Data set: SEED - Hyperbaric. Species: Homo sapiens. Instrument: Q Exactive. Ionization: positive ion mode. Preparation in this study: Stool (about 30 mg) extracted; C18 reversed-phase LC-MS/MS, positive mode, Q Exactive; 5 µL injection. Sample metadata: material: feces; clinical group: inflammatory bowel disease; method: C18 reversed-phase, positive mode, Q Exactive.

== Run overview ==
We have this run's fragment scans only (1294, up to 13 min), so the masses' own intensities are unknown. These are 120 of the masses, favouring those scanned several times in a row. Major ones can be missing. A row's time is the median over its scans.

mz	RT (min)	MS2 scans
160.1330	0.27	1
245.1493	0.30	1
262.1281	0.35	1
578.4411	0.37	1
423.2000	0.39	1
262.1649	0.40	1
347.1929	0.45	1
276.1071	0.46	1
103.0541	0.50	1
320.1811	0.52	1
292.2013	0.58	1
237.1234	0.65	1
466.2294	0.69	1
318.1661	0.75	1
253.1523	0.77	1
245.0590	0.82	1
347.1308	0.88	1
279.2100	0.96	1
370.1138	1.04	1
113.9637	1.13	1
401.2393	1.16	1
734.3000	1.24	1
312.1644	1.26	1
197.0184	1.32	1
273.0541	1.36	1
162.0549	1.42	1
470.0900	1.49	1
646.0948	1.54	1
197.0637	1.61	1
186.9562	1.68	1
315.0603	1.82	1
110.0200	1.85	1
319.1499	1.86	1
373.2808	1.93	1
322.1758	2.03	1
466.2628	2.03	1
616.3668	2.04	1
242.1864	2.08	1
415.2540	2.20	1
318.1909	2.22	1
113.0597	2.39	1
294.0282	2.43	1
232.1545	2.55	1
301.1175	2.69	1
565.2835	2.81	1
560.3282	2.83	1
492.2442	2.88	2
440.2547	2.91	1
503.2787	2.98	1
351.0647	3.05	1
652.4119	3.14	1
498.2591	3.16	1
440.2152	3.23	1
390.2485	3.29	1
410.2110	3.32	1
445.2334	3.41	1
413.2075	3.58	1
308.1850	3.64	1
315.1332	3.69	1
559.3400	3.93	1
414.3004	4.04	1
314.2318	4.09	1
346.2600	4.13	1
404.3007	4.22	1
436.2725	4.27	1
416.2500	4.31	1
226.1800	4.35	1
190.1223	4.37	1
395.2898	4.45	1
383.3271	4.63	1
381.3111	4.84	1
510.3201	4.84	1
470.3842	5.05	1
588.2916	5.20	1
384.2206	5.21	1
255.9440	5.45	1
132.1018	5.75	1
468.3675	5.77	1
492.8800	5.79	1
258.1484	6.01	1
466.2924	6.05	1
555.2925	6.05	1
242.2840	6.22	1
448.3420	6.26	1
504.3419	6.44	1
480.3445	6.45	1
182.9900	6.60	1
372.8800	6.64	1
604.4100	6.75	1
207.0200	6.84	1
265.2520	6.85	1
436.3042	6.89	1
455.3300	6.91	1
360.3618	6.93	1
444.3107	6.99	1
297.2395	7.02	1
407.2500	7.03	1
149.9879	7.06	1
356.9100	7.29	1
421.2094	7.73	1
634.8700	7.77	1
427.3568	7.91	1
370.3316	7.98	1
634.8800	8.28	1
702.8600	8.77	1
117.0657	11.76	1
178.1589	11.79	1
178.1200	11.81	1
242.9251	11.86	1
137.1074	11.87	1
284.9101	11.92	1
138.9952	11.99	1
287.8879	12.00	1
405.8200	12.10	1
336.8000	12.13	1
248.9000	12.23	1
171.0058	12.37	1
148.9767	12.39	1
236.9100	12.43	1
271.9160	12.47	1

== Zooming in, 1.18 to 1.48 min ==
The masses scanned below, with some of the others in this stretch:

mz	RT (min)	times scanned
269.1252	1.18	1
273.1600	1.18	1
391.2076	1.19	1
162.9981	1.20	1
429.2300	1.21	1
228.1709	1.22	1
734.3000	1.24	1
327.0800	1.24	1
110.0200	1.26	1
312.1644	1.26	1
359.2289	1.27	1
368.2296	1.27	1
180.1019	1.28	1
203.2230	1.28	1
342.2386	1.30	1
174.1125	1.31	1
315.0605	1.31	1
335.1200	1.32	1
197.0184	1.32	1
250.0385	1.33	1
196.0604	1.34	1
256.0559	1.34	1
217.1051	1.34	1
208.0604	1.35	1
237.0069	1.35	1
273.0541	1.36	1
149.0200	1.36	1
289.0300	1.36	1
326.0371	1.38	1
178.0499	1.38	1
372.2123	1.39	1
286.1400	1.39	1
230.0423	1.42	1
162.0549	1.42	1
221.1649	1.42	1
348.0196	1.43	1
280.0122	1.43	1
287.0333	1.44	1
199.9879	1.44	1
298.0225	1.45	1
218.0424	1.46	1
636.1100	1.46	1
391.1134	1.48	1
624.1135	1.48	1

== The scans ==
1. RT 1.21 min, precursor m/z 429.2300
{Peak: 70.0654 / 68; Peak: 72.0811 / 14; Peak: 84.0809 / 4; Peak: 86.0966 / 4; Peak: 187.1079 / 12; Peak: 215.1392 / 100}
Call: Formula candidates: C24H34N2O3P+ 0.19. By mass alone: 72.0811 C4H10N+, 70.0654 C4H8N+. Possible markers: 70.0654 (proline immonium).

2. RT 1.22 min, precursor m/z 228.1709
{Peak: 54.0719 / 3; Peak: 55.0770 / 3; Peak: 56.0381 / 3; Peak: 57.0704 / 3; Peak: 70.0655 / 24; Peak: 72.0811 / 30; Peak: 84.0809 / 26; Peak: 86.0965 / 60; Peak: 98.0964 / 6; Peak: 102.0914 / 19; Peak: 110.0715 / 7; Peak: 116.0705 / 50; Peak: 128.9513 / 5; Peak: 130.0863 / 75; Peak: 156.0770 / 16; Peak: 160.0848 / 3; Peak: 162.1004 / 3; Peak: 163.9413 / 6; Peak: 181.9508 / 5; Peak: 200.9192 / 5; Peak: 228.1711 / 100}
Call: Fragment formulas: 130.0863 C6H12NO2+, 86.0965 C5H12N+. Tentative composition C11H22N3O2+.

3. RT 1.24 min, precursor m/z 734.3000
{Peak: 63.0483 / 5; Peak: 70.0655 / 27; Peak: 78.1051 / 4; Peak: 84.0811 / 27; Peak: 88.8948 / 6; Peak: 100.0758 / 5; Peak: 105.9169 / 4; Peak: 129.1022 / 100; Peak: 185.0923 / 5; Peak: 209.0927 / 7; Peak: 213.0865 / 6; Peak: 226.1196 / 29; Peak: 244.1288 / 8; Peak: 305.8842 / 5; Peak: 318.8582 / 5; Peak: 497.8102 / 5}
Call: Ion C29H48N7O13S+, likely [M+H]+ of C29H47N7O13S; structure open. Class: Polypeptides.
Possible structures for C29H47N7O13S [M+H]+ (probability): CSCCC(NC(=O)C(CC(=O)O)NC(=O)C1CCCN1C(=O)C(CCC(=O)O)NC(=O)C(CCCCN)NC(=O)C(N)CC(=O)O)C(=O)O (in silico) 10%; CSCCC(NC(=O)C(CC(=O)O)NC(=O)C1CCCN1C(=O)C(CCC(=O)O)NC(=O)C(CC(=O)O)NC(=O)C(N)CCCCN)C(=O)O (in silico) 4%; something else 86%

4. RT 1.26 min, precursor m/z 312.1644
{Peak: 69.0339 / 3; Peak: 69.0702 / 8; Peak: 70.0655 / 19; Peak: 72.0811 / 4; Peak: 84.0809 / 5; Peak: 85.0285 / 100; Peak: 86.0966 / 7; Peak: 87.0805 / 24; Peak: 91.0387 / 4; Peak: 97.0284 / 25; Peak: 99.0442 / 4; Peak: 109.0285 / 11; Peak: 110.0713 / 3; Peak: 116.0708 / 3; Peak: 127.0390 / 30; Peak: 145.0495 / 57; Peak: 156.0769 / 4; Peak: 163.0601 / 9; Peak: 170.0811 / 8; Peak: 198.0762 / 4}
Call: Ion C12H26NO8+, likely [M+NH4]+ of C12H22O8; structure open.

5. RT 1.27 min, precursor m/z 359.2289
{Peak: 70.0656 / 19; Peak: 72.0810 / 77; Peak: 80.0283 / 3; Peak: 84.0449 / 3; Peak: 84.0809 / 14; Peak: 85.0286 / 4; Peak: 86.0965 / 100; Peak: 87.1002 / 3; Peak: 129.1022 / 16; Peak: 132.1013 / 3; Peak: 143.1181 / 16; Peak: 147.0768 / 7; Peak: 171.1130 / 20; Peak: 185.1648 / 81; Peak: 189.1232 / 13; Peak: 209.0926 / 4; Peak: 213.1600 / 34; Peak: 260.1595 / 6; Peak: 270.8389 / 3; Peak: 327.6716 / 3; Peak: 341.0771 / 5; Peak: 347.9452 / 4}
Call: Ion C16H31N4O5+, likely [M+H]+ of C16H30N4O5; structure open. Class: Polypeptides.

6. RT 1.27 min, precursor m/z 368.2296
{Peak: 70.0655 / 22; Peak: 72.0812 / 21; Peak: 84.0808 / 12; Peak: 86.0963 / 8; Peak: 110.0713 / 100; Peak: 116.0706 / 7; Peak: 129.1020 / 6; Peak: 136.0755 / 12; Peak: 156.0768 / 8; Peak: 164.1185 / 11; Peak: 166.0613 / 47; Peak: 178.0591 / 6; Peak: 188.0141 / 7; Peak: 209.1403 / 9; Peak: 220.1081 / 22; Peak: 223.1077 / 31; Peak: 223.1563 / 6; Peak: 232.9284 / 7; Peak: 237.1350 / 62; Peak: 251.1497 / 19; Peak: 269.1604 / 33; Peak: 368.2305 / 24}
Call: Peaks explained: 269.1604 C12H21N4O3+, 237.1350 C11H17N4O2+, 166.0613 C7H8N3O2+, 110.0713 C5H8N3+. Tentatively CC(C)CC(NC(=O)C(Cc1cnc[nH]1)NC(=O)C(N)C(C)C)C(=O)O or a related isomer (C17H29N5O4, [M+H]+). Class: Polypeptides.
Possible structures for C17H29N5O4 [M+H]+ (probability): CCC(C)C(NC(=O)C(Cc1cnc[nH]1)NC(=O)C(N)C(C)C)C(=O)O 12%; CC(C)CC(NC(=O)C(Cc1cnc[nH]1)NC(=O)C(N)C(C)C)C(=O)O 12%; something else 76%

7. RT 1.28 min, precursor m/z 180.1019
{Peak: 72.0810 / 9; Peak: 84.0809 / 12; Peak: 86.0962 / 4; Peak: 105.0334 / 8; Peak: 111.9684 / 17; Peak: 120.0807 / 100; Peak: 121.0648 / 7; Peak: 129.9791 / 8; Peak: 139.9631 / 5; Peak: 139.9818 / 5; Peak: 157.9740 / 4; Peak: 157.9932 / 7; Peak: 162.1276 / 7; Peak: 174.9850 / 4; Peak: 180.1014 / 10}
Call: Peaks explained: 120.0807 C8H10N+, 84.0809 C5H10N+, 72.0810 C4H10N+. Methyl l-phenylalaninate, COC(=O)C(N)Cc1ccccc1; C10H13NO2, [M+H]+. No standard was run. Class: Carboxylic acids and derivatives.
Possible structures for C10H13NO2 [M+H]+ (probability): Methyl l-phenylalaninate, COC(=O)C(N)Cc1ccccc1 95%; something else 5%

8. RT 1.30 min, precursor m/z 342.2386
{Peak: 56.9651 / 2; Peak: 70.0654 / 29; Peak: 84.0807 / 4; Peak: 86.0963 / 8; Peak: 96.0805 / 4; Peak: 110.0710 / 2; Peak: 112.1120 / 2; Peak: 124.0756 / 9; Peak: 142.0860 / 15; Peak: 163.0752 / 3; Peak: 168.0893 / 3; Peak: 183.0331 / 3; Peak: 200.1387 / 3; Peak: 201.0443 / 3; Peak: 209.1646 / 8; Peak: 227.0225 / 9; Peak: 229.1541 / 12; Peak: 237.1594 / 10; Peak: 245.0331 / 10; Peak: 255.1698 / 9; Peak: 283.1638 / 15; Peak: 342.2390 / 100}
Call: Ion C17H32N3O4+, likely [M+H]+ of C17H31N3O4; structure open.
Possible structures for C17H31N3O4 [M+H]+ (probability): diprotin A, CCC(C)C(N)C(=O)N1CCCC1C(=O)NC(C(=O)O)C(C)CC 15%; Leu-Pro-Ile, CCC(C)C(NC(=O)C1CCCN1C(=O)C(N)CC(C)C)C(=O)O 10%; Ile-Pro-Leu, CCC(C)C(N)C(=O)N1CCCC1C(=O)NC(CC(C)C)C(=O)O 6%; Leu-Pro-Leu, CC(C)CC(N)C(=O)N1CCCC1C(=O)NC(CC(C)C)C(=O)O 5%; something else 64%

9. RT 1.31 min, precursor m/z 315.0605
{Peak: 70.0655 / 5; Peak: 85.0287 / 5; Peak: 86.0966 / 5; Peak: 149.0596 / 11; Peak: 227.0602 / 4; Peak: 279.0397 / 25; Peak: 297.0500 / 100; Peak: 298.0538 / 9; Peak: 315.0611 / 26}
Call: Ion C15H11N2O6+, likely [M+H]+ of C15H10N2O6; structure open.

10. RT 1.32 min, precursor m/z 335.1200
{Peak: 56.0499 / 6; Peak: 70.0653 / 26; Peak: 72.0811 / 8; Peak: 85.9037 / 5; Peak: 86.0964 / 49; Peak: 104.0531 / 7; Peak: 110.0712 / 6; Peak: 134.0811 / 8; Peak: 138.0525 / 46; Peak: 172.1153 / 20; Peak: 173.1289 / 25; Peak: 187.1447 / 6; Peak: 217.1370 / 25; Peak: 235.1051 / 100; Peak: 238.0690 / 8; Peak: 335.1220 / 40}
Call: By mass alone: 173.1289 C8H17N2O2+, 134.0811 C5H12NO3+, 86.0964 C5H12N+, 72.0811 C4H10N+, 70.0653 C4H8N+. Possible markers: 86.0964 (leucine or isoleucine immonium), 70.0653 (proline immonium).

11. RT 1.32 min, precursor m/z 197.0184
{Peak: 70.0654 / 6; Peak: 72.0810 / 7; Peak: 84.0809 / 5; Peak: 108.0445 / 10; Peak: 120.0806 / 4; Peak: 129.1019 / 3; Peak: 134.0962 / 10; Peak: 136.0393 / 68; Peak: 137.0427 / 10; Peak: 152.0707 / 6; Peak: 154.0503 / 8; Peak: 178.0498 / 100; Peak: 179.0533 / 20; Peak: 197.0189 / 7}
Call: Unknown.

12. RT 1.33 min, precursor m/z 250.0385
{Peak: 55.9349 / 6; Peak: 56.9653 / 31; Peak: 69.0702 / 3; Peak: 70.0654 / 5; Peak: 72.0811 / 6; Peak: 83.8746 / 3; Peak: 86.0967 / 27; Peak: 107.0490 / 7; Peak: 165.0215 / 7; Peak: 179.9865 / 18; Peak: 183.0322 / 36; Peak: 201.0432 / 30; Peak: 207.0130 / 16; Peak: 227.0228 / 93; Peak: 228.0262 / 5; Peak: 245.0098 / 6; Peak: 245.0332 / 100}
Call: Likely calcium adduct ion: CaC10H12NO4+.

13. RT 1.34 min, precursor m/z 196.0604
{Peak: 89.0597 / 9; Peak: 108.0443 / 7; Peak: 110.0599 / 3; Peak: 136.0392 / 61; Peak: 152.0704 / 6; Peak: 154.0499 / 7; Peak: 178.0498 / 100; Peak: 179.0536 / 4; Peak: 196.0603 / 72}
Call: C9H9NO4, seen as [M+H]+. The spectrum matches N-Acetyl Mesalazine, CC(=O)Nc1ccc(O)c(C(=O)O)c1 (MSI level 2). Belongs to Benzene and substituted derivatives.

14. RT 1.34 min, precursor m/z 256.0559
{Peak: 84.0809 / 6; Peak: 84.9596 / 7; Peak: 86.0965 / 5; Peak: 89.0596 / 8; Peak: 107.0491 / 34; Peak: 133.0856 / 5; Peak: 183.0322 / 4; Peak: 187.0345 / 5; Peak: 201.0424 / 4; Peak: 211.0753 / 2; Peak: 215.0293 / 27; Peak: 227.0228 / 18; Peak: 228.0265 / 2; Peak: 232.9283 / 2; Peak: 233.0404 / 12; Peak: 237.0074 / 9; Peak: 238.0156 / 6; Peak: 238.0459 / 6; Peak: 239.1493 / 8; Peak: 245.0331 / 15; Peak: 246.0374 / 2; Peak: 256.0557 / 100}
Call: Precursor loses H2O to 238.0459. By mass alone: 133.0856 C6H13O3+.

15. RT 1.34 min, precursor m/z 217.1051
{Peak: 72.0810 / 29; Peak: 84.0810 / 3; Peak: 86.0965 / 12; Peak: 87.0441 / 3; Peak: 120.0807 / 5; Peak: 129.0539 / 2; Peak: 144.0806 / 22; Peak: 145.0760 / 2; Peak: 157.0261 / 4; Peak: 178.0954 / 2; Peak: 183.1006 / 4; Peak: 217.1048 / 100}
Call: By mass alone: 120.0807 C8H10N+, 87.0441 C4H7O2+, 86.0965 C5H12N+, 84.0810 C5H10N+, 72.0810 C4H10N+. Possible markers: 120.0807 (phenylalanine immonium), 86.0965 (leucine or isoleucine immonium).

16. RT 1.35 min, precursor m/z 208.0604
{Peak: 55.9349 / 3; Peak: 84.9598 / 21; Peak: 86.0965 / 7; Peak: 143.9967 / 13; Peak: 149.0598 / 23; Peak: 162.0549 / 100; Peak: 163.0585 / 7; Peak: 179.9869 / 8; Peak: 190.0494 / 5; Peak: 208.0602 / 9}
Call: Ion C10H10NO4+, likely [M+H]+ of C10H9NO4; structure open.

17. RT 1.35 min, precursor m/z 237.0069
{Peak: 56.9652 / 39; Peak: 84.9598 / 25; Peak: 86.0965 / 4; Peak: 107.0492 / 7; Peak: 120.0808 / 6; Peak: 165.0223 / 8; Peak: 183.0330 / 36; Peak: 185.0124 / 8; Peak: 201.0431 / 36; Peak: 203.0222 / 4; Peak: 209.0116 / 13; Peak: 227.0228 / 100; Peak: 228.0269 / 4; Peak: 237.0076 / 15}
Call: Likely calcium adduct ion: CaC9H9O5+.

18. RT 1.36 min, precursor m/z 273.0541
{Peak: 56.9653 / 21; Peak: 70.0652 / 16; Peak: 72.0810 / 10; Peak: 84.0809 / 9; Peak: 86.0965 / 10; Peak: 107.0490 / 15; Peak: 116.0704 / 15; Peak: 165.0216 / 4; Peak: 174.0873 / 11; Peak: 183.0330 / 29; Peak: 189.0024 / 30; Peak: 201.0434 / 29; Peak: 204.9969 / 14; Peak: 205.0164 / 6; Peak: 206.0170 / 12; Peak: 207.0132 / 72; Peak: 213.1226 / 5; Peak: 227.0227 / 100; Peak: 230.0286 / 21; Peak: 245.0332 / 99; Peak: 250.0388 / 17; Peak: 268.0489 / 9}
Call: By mass alone: 116.0704 C5H10NO2+, 107.0490 C7H7O+, 84.0809 C5H10N+, 72.0810 C4H10N+, 70.0652 C4H8N+. Possible markers: 70.0652 (proline immonium).

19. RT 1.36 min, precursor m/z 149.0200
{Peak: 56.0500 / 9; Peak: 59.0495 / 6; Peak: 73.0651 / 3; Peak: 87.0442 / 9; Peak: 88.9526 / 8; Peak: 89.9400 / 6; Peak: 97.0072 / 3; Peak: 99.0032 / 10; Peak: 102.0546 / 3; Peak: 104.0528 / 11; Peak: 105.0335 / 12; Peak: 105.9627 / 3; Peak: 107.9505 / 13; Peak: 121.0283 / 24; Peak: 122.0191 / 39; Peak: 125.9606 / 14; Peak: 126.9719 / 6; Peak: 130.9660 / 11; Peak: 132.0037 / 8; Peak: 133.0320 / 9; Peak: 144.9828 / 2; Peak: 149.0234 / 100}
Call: Reads as inorganic or metal-containing ion.

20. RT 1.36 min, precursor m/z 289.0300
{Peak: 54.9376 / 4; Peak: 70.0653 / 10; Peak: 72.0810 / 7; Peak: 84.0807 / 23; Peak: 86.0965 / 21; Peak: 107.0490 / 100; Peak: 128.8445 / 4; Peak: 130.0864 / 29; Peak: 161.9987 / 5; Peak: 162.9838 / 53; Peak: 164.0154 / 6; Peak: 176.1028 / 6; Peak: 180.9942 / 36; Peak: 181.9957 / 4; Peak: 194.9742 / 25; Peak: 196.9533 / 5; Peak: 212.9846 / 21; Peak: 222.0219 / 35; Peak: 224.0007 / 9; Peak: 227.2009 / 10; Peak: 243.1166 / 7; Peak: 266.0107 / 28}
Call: By mass alone: 107.0490 C7H7O+, 86.0965 C5H12N+, 84.0807 C5H10N+, 72.0810 C4H10N+, 70.0653 C4H8N+. Possible markers: 86.0965 (leucine or isoleucine immonium), 84.0807 (lysine or pipecolate immonium).

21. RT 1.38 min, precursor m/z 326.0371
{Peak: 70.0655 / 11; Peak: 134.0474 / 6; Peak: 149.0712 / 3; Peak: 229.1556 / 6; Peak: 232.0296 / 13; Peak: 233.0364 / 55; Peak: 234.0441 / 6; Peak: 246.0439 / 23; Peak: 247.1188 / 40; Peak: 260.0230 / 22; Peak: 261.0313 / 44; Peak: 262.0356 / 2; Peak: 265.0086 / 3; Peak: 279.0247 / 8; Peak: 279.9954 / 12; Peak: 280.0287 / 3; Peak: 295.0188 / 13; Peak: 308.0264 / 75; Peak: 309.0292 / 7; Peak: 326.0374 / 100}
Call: Likely Urothion, CSc1c(C(O)CO)sc2nc3nc(N)[nH]c(=O)c3nc12 (C11H11N5O3S2, [M+H]+). A better scan would help confirm this.
Possible structures for C11H11N5O3S2 [M+H]+ (probability): Urothion, CSc1c(C(O)CO)sc2nc3nc(N)[nH]c(=O)c3nc12 72%; something else 28%

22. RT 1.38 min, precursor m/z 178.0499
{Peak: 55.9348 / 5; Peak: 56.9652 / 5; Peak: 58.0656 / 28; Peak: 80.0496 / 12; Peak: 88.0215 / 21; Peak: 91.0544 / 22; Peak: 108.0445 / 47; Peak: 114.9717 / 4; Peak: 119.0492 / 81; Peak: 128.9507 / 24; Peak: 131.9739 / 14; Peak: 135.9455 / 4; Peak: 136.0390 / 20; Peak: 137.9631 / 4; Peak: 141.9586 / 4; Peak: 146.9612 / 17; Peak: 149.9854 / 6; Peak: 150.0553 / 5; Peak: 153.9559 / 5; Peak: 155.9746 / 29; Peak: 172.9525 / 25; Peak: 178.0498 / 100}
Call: Tentative composition C9H8NO3+.

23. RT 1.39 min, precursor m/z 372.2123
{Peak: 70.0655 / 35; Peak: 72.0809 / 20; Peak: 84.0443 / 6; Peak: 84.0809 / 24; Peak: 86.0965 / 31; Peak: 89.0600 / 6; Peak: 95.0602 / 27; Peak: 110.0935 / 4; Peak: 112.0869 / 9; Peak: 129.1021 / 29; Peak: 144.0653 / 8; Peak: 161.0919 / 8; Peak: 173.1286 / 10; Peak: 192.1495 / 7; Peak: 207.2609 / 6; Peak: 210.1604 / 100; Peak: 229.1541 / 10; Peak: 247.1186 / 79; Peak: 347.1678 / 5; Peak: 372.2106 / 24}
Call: Tentative composition C17H30N3O6+. Another ion of the same compound would help confirm this.

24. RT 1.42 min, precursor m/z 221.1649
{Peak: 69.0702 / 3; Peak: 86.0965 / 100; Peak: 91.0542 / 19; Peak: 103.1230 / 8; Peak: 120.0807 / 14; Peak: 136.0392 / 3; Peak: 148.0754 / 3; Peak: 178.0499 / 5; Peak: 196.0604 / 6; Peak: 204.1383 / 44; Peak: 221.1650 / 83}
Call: Ion C13H21N2O+, likely [M+H]+ of C13H20N2O; structure open. Class: Benzene and substituted derivatives.
Possible structures for C13H20N2O [M+H]+ (probability): N-(5-aminopentyl)-2-phenylacetamide, NCCCCCNC(=O)Cc1ccccc1 (in silico) 23%; something else 77%

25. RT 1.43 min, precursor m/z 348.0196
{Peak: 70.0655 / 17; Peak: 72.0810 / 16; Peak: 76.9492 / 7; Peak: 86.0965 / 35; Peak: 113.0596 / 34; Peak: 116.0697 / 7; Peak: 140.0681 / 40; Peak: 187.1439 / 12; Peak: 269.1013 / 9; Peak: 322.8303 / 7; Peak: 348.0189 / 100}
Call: Appears at about the same time as scan 21, and the two masses fit one molecule, C11H11N5O3S2, as [M+H]+ there and [M+Na]+ here. So this ion is probably C11H11N5NaO3S2+.

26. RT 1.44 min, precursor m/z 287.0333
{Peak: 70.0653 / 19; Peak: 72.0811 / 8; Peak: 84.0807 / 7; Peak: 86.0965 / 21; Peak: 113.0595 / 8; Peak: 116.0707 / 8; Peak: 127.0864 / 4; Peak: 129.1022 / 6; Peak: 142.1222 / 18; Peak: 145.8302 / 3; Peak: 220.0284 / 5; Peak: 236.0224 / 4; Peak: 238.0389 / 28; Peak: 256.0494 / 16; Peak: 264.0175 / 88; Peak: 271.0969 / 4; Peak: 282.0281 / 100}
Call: By mass alone: 113.0595 C6H9O2+, 86.0965 C5H12N+, 84.0807 C5H10N+, 72.0811 C4H10N+, 70.0653 C4H8N+. Possible markers: 86.0965 (leucine or isoleucine immonium), 70.0653 (proline immonium).

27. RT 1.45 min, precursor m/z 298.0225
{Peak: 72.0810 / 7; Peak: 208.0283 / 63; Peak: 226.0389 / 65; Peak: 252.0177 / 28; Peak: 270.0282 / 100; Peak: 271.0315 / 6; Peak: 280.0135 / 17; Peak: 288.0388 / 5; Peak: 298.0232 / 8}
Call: Precursor loses CO to 270.0282, CH2O2 to 252.0177. By mass alone: 72.0810 C4H10N+.

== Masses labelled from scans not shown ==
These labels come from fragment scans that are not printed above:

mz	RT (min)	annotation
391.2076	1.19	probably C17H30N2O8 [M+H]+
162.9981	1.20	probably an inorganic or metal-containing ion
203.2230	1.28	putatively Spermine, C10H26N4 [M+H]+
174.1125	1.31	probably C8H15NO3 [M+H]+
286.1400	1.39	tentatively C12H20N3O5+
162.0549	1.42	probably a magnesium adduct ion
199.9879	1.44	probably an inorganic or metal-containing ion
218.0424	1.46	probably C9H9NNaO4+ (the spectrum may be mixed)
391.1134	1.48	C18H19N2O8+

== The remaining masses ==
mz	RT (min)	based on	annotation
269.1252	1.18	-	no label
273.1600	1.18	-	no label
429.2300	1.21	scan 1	no label
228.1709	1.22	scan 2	tentatively C11H22N3O2+
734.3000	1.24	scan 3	probably C29H47N7O13S [M+H]+
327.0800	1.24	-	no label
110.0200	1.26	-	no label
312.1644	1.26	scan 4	probably C12H22O8 [M+NH4]+
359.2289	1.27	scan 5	probably C16H30N4O5 [M+H]+
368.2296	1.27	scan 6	tentatively CC(C)CC(NC(=O)C(Cc1cnc[nH]1)NC(=O)C(N)C(C)C)C(=O)O or an isomer, C17H29N5O4 [M+H]+
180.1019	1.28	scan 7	Methyl l-phenylalaninate, C10H13NO2 [M+H]+
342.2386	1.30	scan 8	probably C17H31N3O4 [M+H]+
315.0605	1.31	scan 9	probably C15H10N2O6 [M+H]+
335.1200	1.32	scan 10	no label
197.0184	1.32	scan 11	no label
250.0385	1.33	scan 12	probably a calcium adduct ion
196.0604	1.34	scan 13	putatively N-Acetyl Mesalazine, C9H9NO4 [M+H]+
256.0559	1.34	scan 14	no label
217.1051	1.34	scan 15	no label
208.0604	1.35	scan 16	probably C10H9NO4 [M+H]+
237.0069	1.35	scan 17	probably a calcium adduct ion
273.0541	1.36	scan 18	no label
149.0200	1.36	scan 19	probably an inorganic or metal-containing ion
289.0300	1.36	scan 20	no label
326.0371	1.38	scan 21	likely Urothion, C11H11N5O3S2 [M+H]+
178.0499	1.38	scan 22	tentatively C9H8NO3+
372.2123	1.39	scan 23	tentatively C17H30N3O6+
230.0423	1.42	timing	probably [M+Na]+ of the molecule that gives 208.0604 (C10H9NO4)
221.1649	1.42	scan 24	probably C13H20N2O [M+H]+
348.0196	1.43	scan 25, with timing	probably [M+Na]+ of the molecule that gives 326.0371 (likely Urothion)
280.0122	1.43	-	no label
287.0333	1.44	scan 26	no label
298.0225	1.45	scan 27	no label
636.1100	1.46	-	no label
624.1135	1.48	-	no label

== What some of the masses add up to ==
- At 1.35 min, 2 masses probably come from one molecule, C10H9NO4: 208.0604 [M+H]+ and 230.0423 [M+Na]+.
- At 1.38 min, 2 masses probably come from one molecule, likely Urothion (C11H11N5O3S2): 326.0371 [M+H]+ and 348.0196 [M+Na]+.